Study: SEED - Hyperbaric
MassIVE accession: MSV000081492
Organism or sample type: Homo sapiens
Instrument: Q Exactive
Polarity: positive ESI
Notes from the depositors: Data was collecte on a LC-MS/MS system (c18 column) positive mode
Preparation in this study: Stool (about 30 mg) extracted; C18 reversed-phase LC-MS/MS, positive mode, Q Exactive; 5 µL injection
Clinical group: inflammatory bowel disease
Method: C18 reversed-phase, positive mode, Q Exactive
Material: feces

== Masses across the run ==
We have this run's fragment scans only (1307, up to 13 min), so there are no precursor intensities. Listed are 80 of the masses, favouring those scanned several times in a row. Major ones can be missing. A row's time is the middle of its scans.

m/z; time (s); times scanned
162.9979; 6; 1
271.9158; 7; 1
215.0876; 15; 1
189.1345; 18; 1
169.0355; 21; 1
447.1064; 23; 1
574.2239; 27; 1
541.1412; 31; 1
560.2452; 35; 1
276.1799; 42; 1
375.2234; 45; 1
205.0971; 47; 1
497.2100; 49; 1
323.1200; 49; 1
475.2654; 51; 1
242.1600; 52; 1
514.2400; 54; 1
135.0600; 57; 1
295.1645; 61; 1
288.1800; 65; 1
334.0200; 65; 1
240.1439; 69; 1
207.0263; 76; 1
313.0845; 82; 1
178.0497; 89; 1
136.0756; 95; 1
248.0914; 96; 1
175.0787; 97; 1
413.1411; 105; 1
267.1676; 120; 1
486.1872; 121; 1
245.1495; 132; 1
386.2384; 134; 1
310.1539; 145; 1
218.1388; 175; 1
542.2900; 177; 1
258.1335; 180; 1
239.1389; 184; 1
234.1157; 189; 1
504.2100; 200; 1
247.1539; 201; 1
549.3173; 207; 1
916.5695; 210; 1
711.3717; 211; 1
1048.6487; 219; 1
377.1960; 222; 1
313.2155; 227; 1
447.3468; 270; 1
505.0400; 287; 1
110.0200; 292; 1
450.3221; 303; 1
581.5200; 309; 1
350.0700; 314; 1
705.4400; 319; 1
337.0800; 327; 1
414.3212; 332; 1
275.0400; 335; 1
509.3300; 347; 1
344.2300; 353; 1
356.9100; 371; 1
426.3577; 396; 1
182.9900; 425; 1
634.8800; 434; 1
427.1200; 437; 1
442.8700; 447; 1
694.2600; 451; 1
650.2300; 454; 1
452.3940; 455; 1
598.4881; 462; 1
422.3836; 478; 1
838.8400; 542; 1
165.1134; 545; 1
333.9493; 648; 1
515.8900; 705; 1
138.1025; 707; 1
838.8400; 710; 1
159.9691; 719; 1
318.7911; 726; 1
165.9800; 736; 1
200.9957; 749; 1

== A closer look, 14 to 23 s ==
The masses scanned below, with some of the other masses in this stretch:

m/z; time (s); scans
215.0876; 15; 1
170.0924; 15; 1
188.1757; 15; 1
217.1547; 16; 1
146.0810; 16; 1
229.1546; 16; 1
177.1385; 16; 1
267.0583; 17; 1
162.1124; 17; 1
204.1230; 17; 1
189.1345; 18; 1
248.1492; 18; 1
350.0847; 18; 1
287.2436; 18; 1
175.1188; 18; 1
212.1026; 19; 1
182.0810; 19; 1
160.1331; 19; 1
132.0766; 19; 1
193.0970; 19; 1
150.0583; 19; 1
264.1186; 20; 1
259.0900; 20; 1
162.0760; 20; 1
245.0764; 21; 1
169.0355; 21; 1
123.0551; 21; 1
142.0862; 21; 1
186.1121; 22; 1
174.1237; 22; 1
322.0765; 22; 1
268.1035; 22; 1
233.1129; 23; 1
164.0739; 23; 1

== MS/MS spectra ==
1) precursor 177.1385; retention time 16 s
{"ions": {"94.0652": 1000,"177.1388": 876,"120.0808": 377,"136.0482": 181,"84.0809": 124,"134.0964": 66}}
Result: Ion formula C11H17N2+; adduct and structure open.
Chance of each structure: 20% N-Methylnicotinium, CN1CCCC1c1ccc[n+](C)c1 as [M]+ | 6% Methylnicotine, Cc1ccc(C2CCCN2C)cn1 as [M+H]+ | 74% none of these
Peak formulas, by exact mass: 177.1388 C11H17N2+ (precursor) | 134.0964 C9H12N+ (loss of C2H5N) | 120.0808 C8H10N+ (loss of C3H7N) | 94.0652 C6H8N+ (loss of C5H9N) | 84.0809 C5H10N+ (loss of C6H7N)

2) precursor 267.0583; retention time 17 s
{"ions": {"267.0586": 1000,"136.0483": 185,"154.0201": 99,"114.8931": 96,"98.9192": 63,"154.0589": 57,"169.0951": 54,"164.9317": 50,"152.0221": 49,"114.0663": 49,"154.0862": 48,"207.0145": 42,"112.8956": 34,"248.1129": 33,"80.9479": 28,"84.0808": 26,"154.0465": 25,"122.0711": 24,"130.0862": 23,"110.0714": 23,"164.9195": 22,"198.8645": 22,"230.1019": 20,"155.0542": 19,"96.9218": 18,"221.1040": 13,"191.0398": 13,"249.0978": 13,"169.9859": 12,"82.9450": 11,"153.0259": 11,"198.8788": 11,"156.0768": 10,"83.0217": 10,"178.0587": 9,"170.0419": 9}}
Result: Small ions: 114.0663 C4H8N3O+, 84.0808 C5H10N+.

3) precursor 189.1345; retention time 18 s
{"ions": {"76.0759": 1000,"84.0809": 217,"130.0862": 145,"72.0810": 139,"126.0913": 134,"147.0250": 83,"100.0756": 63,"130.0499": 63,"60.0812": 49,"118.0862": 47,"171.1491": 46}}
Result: Tentative composition C7H17N4O2+.
Peak formulas, by exact mass: 130.0862 C6H12NO2+ (loss of CH5N3) | 118.0862 C5H12NO2+ (loss of C2H5N3) | 100.0756 C5H10NO+ (loss of C2H7N3O) | 84.0809 C5H10N+ | 76.0759 C3H10NO+ | 72.0810 C4H10N+ | 60.0812 C3H10N+

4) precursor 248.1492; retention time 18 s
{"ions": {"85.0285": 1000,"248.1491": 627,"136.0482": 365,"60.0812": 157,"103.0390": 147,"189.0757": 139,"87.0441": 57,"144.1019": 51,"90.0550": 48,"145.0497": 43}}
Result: [M+H]+ of CAR 4:0;O, C11H21NO5 (rule-based lipid annotation). Only the carbons, unsaturation and extra oxygens of the chain are known.
Peak formulas, by exact mass: 248.1491 C11H22NO5+ (precursor) | 189.0757 C8H13O5+ (loss of C3H9N) | 145.0497 C6H9O4+ | 144.1019 C7H14NO2+ | 103.0390 C4H7O3+ | 90.0550 C3H8NO2+ | 87.0441 C4H7O2+ | 85.0285 C4H5O2+ | 60.0812 C3H10N+

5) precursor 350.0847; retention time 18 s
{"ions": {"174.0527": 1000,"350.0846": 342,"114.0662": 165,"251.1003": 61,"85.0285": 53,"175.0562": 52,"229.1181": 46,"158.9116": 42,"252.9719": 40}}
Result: [M+Na]+ of C14H17NO8; probably Acetaminophen glucuronide, CC(=O)Nc1ccc(OC2OC(C(=O)O)C(O)C(O)C2O)cc1 or a near isomer. Class: Organooxygen compounds.
Chance of each structure for C14H17NO8 [M+Na]+: 31% Acetaminophen glucuronide, CC(=O)Nc1ccc(OC2OC(C(=O)O)C(O)C(O)C2O)cc1 | 69% none of these
Peak formulas, by exact mass: 350.0846 C14H17NNaO8+ (precursor) | 174.0527 C8H9NNaO2+ | 85.0285 C4H5O2+

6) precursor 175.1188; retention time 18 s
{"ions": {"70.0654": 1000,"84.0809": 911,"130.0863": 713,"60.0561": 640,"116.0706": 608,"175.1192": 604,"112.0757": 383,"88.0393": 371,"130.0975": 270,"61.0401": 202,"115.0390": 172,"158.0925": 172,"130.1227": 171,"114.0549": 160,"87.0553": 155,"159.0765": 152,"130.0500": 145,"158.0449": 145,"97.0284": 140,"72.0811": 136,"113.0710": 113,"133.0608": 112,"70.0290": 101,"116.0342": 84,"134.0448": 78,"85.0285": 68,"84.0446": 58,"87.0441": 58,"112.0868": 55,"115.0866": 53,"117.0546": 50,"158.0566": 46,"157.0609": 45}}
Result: Likely Arginine, NC(N)=NCCCC(N)C(=O)O (C6H14N4O2, [M+H]+). Class: Carboxylic acids and derivatives.
Chance of each structure for C6H14N4O2 [M+H]+: 88% Arginine, NC(N)=NCCCC(N)C(=O)O | 12% none of these
Peak formulas, by exact mass: 175.1192 C6H15N4O2+ (precursor) | 158.0925 C6H12N3O2+ (loss of NH3) | 130.0975 C5H12N3O+ (loss of CH3NO) | 116.0706 C5H10NO2+ from *CCCC(N)C(=O)O | 115.0866 C5H11N2O+ (loss of CH4N2O) | 114.0549 C5H8NO2+ (loss of CH7N3) | 113.0710 C5H9N2O+ (loss of CH6N2O) | 112.0868 C5H10N3+ (loss of CH5NO2) | 88.0393 C3H6NO2+ (loss of C3H9N3) | 87.0553 C3H7N2O+ (loss of C3H8N2O) | 87.0441 C4H7O2+ (loss of C2H8N4) | 85.0285 C4H5O2+ (loss of C2H10N4) | 84.0809 C5H10N+ (loss of CH5N3O2) | 84.0446 C4H6NO+ (loss of C2H9N3O) | 72.0811 C4H10N+ | 70.0654 C4H8N+ | 70.0290 C3H4NO+

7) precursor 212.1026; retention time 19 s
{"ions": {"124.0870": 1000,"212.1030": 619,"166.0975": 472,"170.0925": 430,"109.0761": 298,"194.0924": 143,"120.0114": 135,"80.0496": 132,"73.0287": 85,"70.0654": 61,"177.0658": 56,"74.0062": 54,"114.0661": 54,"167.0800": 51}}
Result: [M+H]+ of C9H13N3O3. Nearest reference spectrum N-Acetyl-3-methylhistidine, CC(=O)NC(Cc1cncn1C)C(=O)O; the fit is partial, so an isomer is as likely. Compound class: Organic acids and derivatives > Carboxylic acids and derivatives.
Peak formulas, by exact mass: 212.1030 C9H14N3O3+ (precursor) | 194.0924 C9H12N3O2+ (loss of H2O) | 170.0925 C7H12N3O2+ (loss of C2H2O) | 166.0975 C8H12N3O+ (loss of CH2O2) | 124.0870 C6H10N3+ (loss of C3H4O3) | 114.0661 C4H8N3O+ (loss of C5H6O2) | 109.0761 C6H9N2+ | 80.0496 C5H6N+

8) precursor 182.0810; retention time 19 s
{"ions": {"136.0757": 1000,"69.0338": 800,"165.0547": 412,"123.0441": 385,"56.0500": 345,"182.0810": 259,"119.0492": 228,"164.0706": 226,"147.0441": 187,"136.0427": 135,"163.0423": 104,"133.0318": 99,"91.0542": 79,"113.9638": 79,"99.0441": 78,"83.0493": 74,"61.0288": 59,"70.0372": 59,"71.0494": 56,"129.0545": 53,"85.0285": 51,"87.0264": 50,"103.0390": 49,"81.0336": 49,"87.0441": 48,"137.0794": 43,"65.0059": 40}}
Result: Likely Tyrosine, NC(Cc1ccc(O)cc1)C(=O)O (C9H11NO3, [M+H]+). Class: Carboxylic acids and derivatives.
Chance of each structure for C9H11NO3 [M+H]+: 89% Tyrosine, NC(Cc1ccc(O)cc1)C(=O)O | 11% none of these
Peak formulas, by exact mass: 182.0810 C9H12NO3+ (precursor) | 165.0547 C9H9O3+ (loss of NH3) | 164.0706 C9H10NO2+ (loss of H2O) | 147.0441 C9H7O2+ (loss of H2O + NH3) | 136.0757 C8H10NO+ tyrosine immonium | 129.0545 C6H9O3+ (loss of C3H3N) | 123.0441 C7H7O2+ (loss of C2H5NO) | 119.0492 C8H7O+ (loss of CH5NO2) | 103.0390 C4H7O3+ (loss of C5H5N) | 99.0441 C5H7O2+ (loss of C4H5NO) | 91.0542 C7H7+ benzyl/tropylium | 87.0441 C4H7O2+ (loss of C5H5NO) | 85.0285 C4H5O2+ (loss of C5H7NO) | 83.0493 C5H7O+ (loss of C4H5NO2) | 81.0336 C5H5O+ | 71.0494 C4H7O+ | 69.0338 C4H5O+ | 61.0288 C2H5O2+ | 56.0500 C3H6N+

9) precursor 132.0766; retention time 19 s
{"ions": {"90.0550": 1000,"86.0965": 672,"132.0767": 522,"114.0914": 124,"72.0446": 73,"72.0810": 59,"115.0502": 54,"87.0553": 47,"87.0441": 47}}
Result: C4H9N3O2, seen as [M+H]+; assigned to Creatine, CN(CC(=O)O)C(=N)N. Class: Carboxylic acids and derivatives.
Chance of each structure for C4H9N3O2 [M+H]+: 93% Creatine, CN(CC(=O)O)C(=N)N | 7% none of these
Peak formulas, by exact mass: 132.0767 C4H10N3O2+ (precursor) | 115.0502 C4H7N2O2+ (loss of NH3) | 90.0550 C3H8NO2+ (loss of CH2N2) | 87.0553 C3H7N2O+ (loss of CH3NO) | 72.0446 C3H6NO+ (loss of CH4N2O)

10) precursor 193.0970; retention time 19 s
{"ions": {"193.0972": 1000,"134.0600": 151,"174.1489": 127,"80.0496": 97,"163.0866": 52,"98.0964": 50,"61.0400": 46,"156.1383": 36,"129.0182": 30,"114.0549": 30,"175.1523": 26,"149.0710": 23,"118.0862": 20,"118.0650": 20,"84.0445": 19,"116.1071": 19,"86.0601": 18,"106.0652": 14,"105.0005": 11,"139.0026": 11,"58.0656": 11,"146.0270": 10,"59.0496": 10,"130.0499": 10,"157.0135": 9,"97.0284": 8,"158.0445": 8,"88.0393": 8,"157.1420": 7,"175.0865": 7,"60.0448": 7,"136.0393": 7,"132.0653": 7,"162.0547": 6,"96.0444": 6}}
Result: Tentatively 3-Hydroxycotinine, CN1C(=O)C(O)CC1c1cccnc1 (C10H12N2O2, [M+H]+). Class: Pyridines and derivatives.
Chance of each structure for C10H12N2O2 [M+H]+: 56% 3-Hydroxycotinine, CN1C(=O)C(O)CC1c1cccnc1 | 13% 3-hydroxy-1-methyl-5-pyridin-4-ylpyrrolidin-2-one, CN1C(=O)C(O)CC1c1ccncc1 | 6% Oxoamide, CNC(=O)CCC(=O)c1cccnc1 | 25% none of these
Peak formulas, by exact mass: 193.0972 C10H13N2O2+ (precursor) | 175.0865 C10H11N2O+ (loss of H2O) | 163.0866 C9H11N2O+ (loss of CH2O) | 162.0547 C9H8NO2+ (loss of CH5N) | 149.0710 C8H9N2O+ (loss of C2H4O) | 136.0393 C7H6NO2+ (loss of C3H7N) | 134.0600 C8H8NO+ (loss of C2H5NO) | 118.0650 C8H8N+ (loss of C2H5NO2) | 114.0549 C5H8NO2+ (loss of C5H5N) | 106.0652 C7H8N+ (loss of C3H5NO2) | 97.0284 C5H5O2+ (loss of C5H8N2) | 96.0444 C5H6NO+ (loss of C5H7NO) | 88.0393 C3H6NO2+ | 86.0601 C4H8NO+ | 84.0445 C4H6NO+ | 80.0496 C5H6N+ | 60.0448 C2H6NO+ | 59.0496 C3H7O+ | 58.0656 C3H8N+

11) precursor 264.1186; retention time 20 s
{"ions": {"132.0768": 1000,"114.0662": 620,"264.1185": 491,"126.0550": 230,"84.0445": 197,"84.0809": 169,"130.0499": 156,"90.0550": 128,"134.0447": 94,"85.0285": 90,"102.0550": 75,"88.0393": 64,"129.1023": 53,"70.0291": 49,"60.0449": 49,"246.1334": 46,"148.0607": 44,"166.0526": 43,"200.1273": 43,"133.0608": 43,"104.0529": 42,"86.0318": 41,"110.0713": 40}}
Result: Tentative composition C9H18N3O6+. Class: Carboxylic acids and derivatives.
Chance of each structure for C9H17N3O6 [M+H]+: 11% Creatine riboside, CN(CC(=O)O)C(N)=NC1OC(CO)C(O)C1O | 89% none of these
Peak formulas, by exact mass: 264.1185 C9H18N3O6+ (precursor) | 148.0607 C5H10NO4+ | 134.0447 C4H8NO4+ | 133.0608 C4H9N2O3+ | 132.0768 C4H10N3O2+ | 130.0499 C5H8NO3+ | 129.1023 C6H13N2O+ | 126.0550 C6H8NO2+ | 114.0662 C4H8N3O+ | 110.0713 C5H8N3+ | 102.0550 C4H8NO2+ | 90.0550 C3H8NO2+ | 88.0393 C3H6NO2+ | 85.0285 C4H5O2+ | 84.0809 C5H10N+ | 84.0445 C4H6NO+ | 70.0291 C3H4NO+ | 60.0449 C2H6NO+

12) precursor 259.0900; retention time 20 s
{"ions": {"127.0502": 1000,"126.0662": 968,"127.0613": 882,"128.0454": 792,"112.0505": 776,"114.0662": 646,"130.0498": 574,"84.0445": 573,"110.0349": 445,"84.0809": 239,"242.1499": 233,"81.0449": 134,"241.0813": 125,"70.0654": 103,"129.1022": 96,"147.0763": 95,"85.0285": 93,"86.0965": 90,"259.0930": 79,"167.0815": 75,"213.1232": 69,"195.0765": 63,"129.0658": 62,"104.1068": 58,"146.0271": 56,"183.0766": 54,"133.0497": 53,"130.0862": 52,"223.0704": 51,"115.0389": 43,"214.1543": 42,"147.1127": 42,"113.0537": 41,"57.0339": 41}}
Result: Tentative composition C8H16N2NaO6+. This ion alone may not settle the call.
Peak formulas, by exact mass: 259.0930 C8H16N2NaO6+ (precursor) | 183.0766 C8H11N2O3+ | 167.0815 C8H11N2O2+ | 147.1127 C6H15N2O2+ | 147.0763 C5H11N2O3+ | 133.0497 C5H9O4+ | 130.0862 C6H12NO2+ | 130.0498 C5H8NO3+ | 129.1022 C6H13N2O+ | 127.0502 C5H7N2O2+ | 115.0389 C5H7O3+ | 104.1068 C5H14NO+ | 86.0965 C5H12N+ | 85.0285 C4H5O2+ | 84.0809 C5H10N+ | 84.0445 C4H6NO+ | 81.0449 C4H5N2+ | 70.0654 C4H8N+ | 57.0339 C3H5O+

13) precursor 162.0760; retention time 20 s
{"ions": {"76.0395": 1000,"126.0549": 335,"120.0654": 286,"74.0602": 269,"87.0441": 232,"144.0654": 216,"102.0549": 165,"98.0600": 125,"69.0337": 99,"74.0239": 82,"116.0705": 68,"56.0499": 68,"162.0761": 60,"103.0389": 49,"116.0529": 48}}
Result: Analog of 3-hydroxybutyroyl alanine (CC(O)CC(=O)NC(C)C(=O)O); mass difference -14.0157, -CH2. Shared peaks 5, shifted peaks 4. Likely C6H11NO4, observed as [M+H]+. The link is tentative.
Peak formulas, by exact mass: 162.0761 C6H12NO4+ (precursor) | 144.0654 C6H10NO3+ (loss of H2O) | 126.0549 C6H8NO2+ (loss of 2 H2O) | 116.0705 C5H10NO2+ (loss of CH2O2) | 102.0549 C4H8NO2+ (loss of C2H4O2) | 98.0600 C5H8NO+ (loss of CH2O2 + H2O) | 87.0441 C4H7O2+ (loss of C2H5NO2) | 76.0395 C2H6NO2+ (loss of C4H6O2) | 74.0239 C2H4NO2+ (loss of C4H8O2) | 69.0337 C4H5O+ (loss of C2H7NO3)

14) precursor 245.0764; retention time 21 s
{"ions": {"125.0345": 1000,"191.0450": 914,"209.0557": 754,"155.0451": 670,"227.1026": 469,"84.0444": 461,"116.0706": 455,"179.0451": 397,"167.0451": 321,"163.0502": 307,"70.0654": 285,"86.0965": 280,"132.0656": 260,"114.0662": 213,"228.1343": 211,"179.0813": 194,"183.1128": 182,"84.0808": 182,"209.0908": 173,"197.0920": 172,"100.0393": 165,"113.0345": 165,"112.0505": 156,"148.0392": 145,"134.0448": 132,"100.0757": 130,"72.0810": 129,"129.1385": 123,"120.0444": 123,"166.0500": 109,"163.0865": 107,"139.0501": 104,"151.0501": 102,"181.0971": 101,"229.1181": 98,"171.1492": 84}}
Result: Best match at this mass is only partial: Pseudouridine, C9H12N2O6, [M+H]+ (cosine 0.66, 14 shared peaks). Formula candidates: C9H13N2O6+, score 0.51. If right, neutral C9H12N2O6, [M+H]+. Assuming C9H13N2O6+: fragments: 209.0557 C9H9N2O4+, 191.0450 C9H7N2O3+, 179.0451 C8H7N2O3+, 167.0451 C7H7N2O3+, 166.0500 C8H8NO3+, 163.0502 C8H7N2O2+, 155.0451 C6H7N2O3+, 151.0501 C7H7N2O2+, 148.0392 C8H6NO2+, 139.0501 C6H7N2O2+, 134.0448 C4H8NO4+, 132.0656 C5H10NO3+, 125.0345 C5H5N2O2+, 120.0444 C7H6NO+, 116.0706 C5H10NO2+, 113.0345 C4H5N2O2+, 100.0757 C5H10NO+, 100.0393 C4H6NO2+, 84.0808 C5H10N+, 84.0444 C4H6NO+, 72.0810 C4H10N+, 70.0654 C4H8N+. Neutral losses: 2 H2O to 209.0557, 3 H2O to 191.0450, C5H8O4 to 113.0345.

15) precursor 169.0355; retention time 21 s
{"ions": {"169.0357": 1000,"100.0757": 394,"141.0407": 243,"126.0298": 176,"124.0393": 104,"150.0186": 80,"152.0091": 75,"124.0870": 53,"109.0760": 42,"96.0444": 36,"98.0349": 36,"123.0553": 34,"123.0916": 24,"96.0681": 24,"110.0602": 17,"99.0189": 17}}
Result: Ion formula C5H5N4O3+; adduct and structure open.

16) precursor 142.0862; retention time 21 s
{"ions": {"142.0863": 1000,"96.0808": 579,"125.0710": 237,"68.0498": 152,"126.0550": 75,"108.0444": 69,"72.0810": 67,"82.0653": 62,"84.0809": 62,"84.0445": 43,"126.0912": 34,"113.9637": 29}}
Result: Ion formula C7H12NO2+; adduct and structure open. Class: Carboxylic acids and derivatives.
Peak formulas, by exact mass: 142.0863 C7H12NO2+ (precursor) | 126.0550 C6H8NO2+ (loss of CH4) | 108.0444 C6H6NO+ | 96.0808 C6H10N+ (loss of CH2O2) | 84.0809 C5H10N+ (loss of C2H2O2) | 84.0445 C4H6NO+ (loss of C3H6O) | 82.0653 C5H8N+ (loss of C2H4O2) | 72.0810 C4H10N+ (loss of C3H2O2) | 68.0498 C4H6N+ (loss of C3H6O2)

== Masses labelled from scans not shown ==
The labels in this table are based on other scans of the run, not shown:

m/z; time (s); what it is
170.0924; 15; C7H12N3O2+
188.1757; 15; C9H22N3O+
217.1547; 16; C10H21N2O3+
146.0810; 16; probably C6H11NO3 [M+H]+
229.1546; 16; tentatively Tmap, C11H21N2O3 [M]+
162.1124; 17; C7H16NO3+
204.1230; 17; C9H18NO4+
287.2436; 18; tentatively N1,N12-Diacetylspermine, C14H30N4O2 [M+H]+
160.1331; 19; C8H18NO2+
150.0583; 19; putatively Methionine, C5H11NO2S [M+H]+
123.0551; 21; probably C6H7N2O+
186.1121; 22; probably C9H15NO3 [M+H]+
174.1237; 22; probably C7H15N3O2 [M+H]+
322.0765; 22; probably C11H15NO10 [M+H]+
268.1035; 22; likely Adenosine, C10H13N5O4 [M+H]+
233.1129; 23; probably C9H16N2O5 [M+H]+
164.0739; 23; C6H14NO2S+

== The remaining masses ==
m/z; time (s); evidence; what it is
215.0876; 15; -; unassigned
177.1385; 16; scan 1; C11H17N2+
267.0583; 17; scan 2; unassigned
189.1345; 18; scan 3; tentatively C7H17N4O2+
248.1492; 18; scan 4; CAR 4:0;O, C11H21NO5 [M+H]+
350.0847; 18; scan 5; likely Acetaminophen glucuronide or an isomer, C14H17NO8 [M+Na]+
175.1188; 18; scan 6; likely Arginine, C6H14N4O2 [M+H]+
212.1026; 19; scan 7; tentatively N-Acetyl-3-methylhistidine or an isomer, C9H13N3O3 [M+H]+
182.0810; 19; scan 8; likely Tyrosine, C9H11NO3 [M+H]+
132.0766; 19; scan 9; Creatine, C4H9N3O2 [M+H]+
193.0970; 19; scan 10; tentatively 3-Hydroxycotinine, C10H12N2O2 [M+H]+
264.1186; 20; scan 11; tentatively C9H18N3O6+
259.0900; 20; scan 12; tentatively C8H16N2NaO6+
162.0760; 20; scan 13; probably C6H11NO4 [M+H]+
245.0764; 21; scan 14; unassigned
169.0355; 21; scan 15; probably C5H5N4O3+
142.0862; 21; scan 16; C7H12NO2+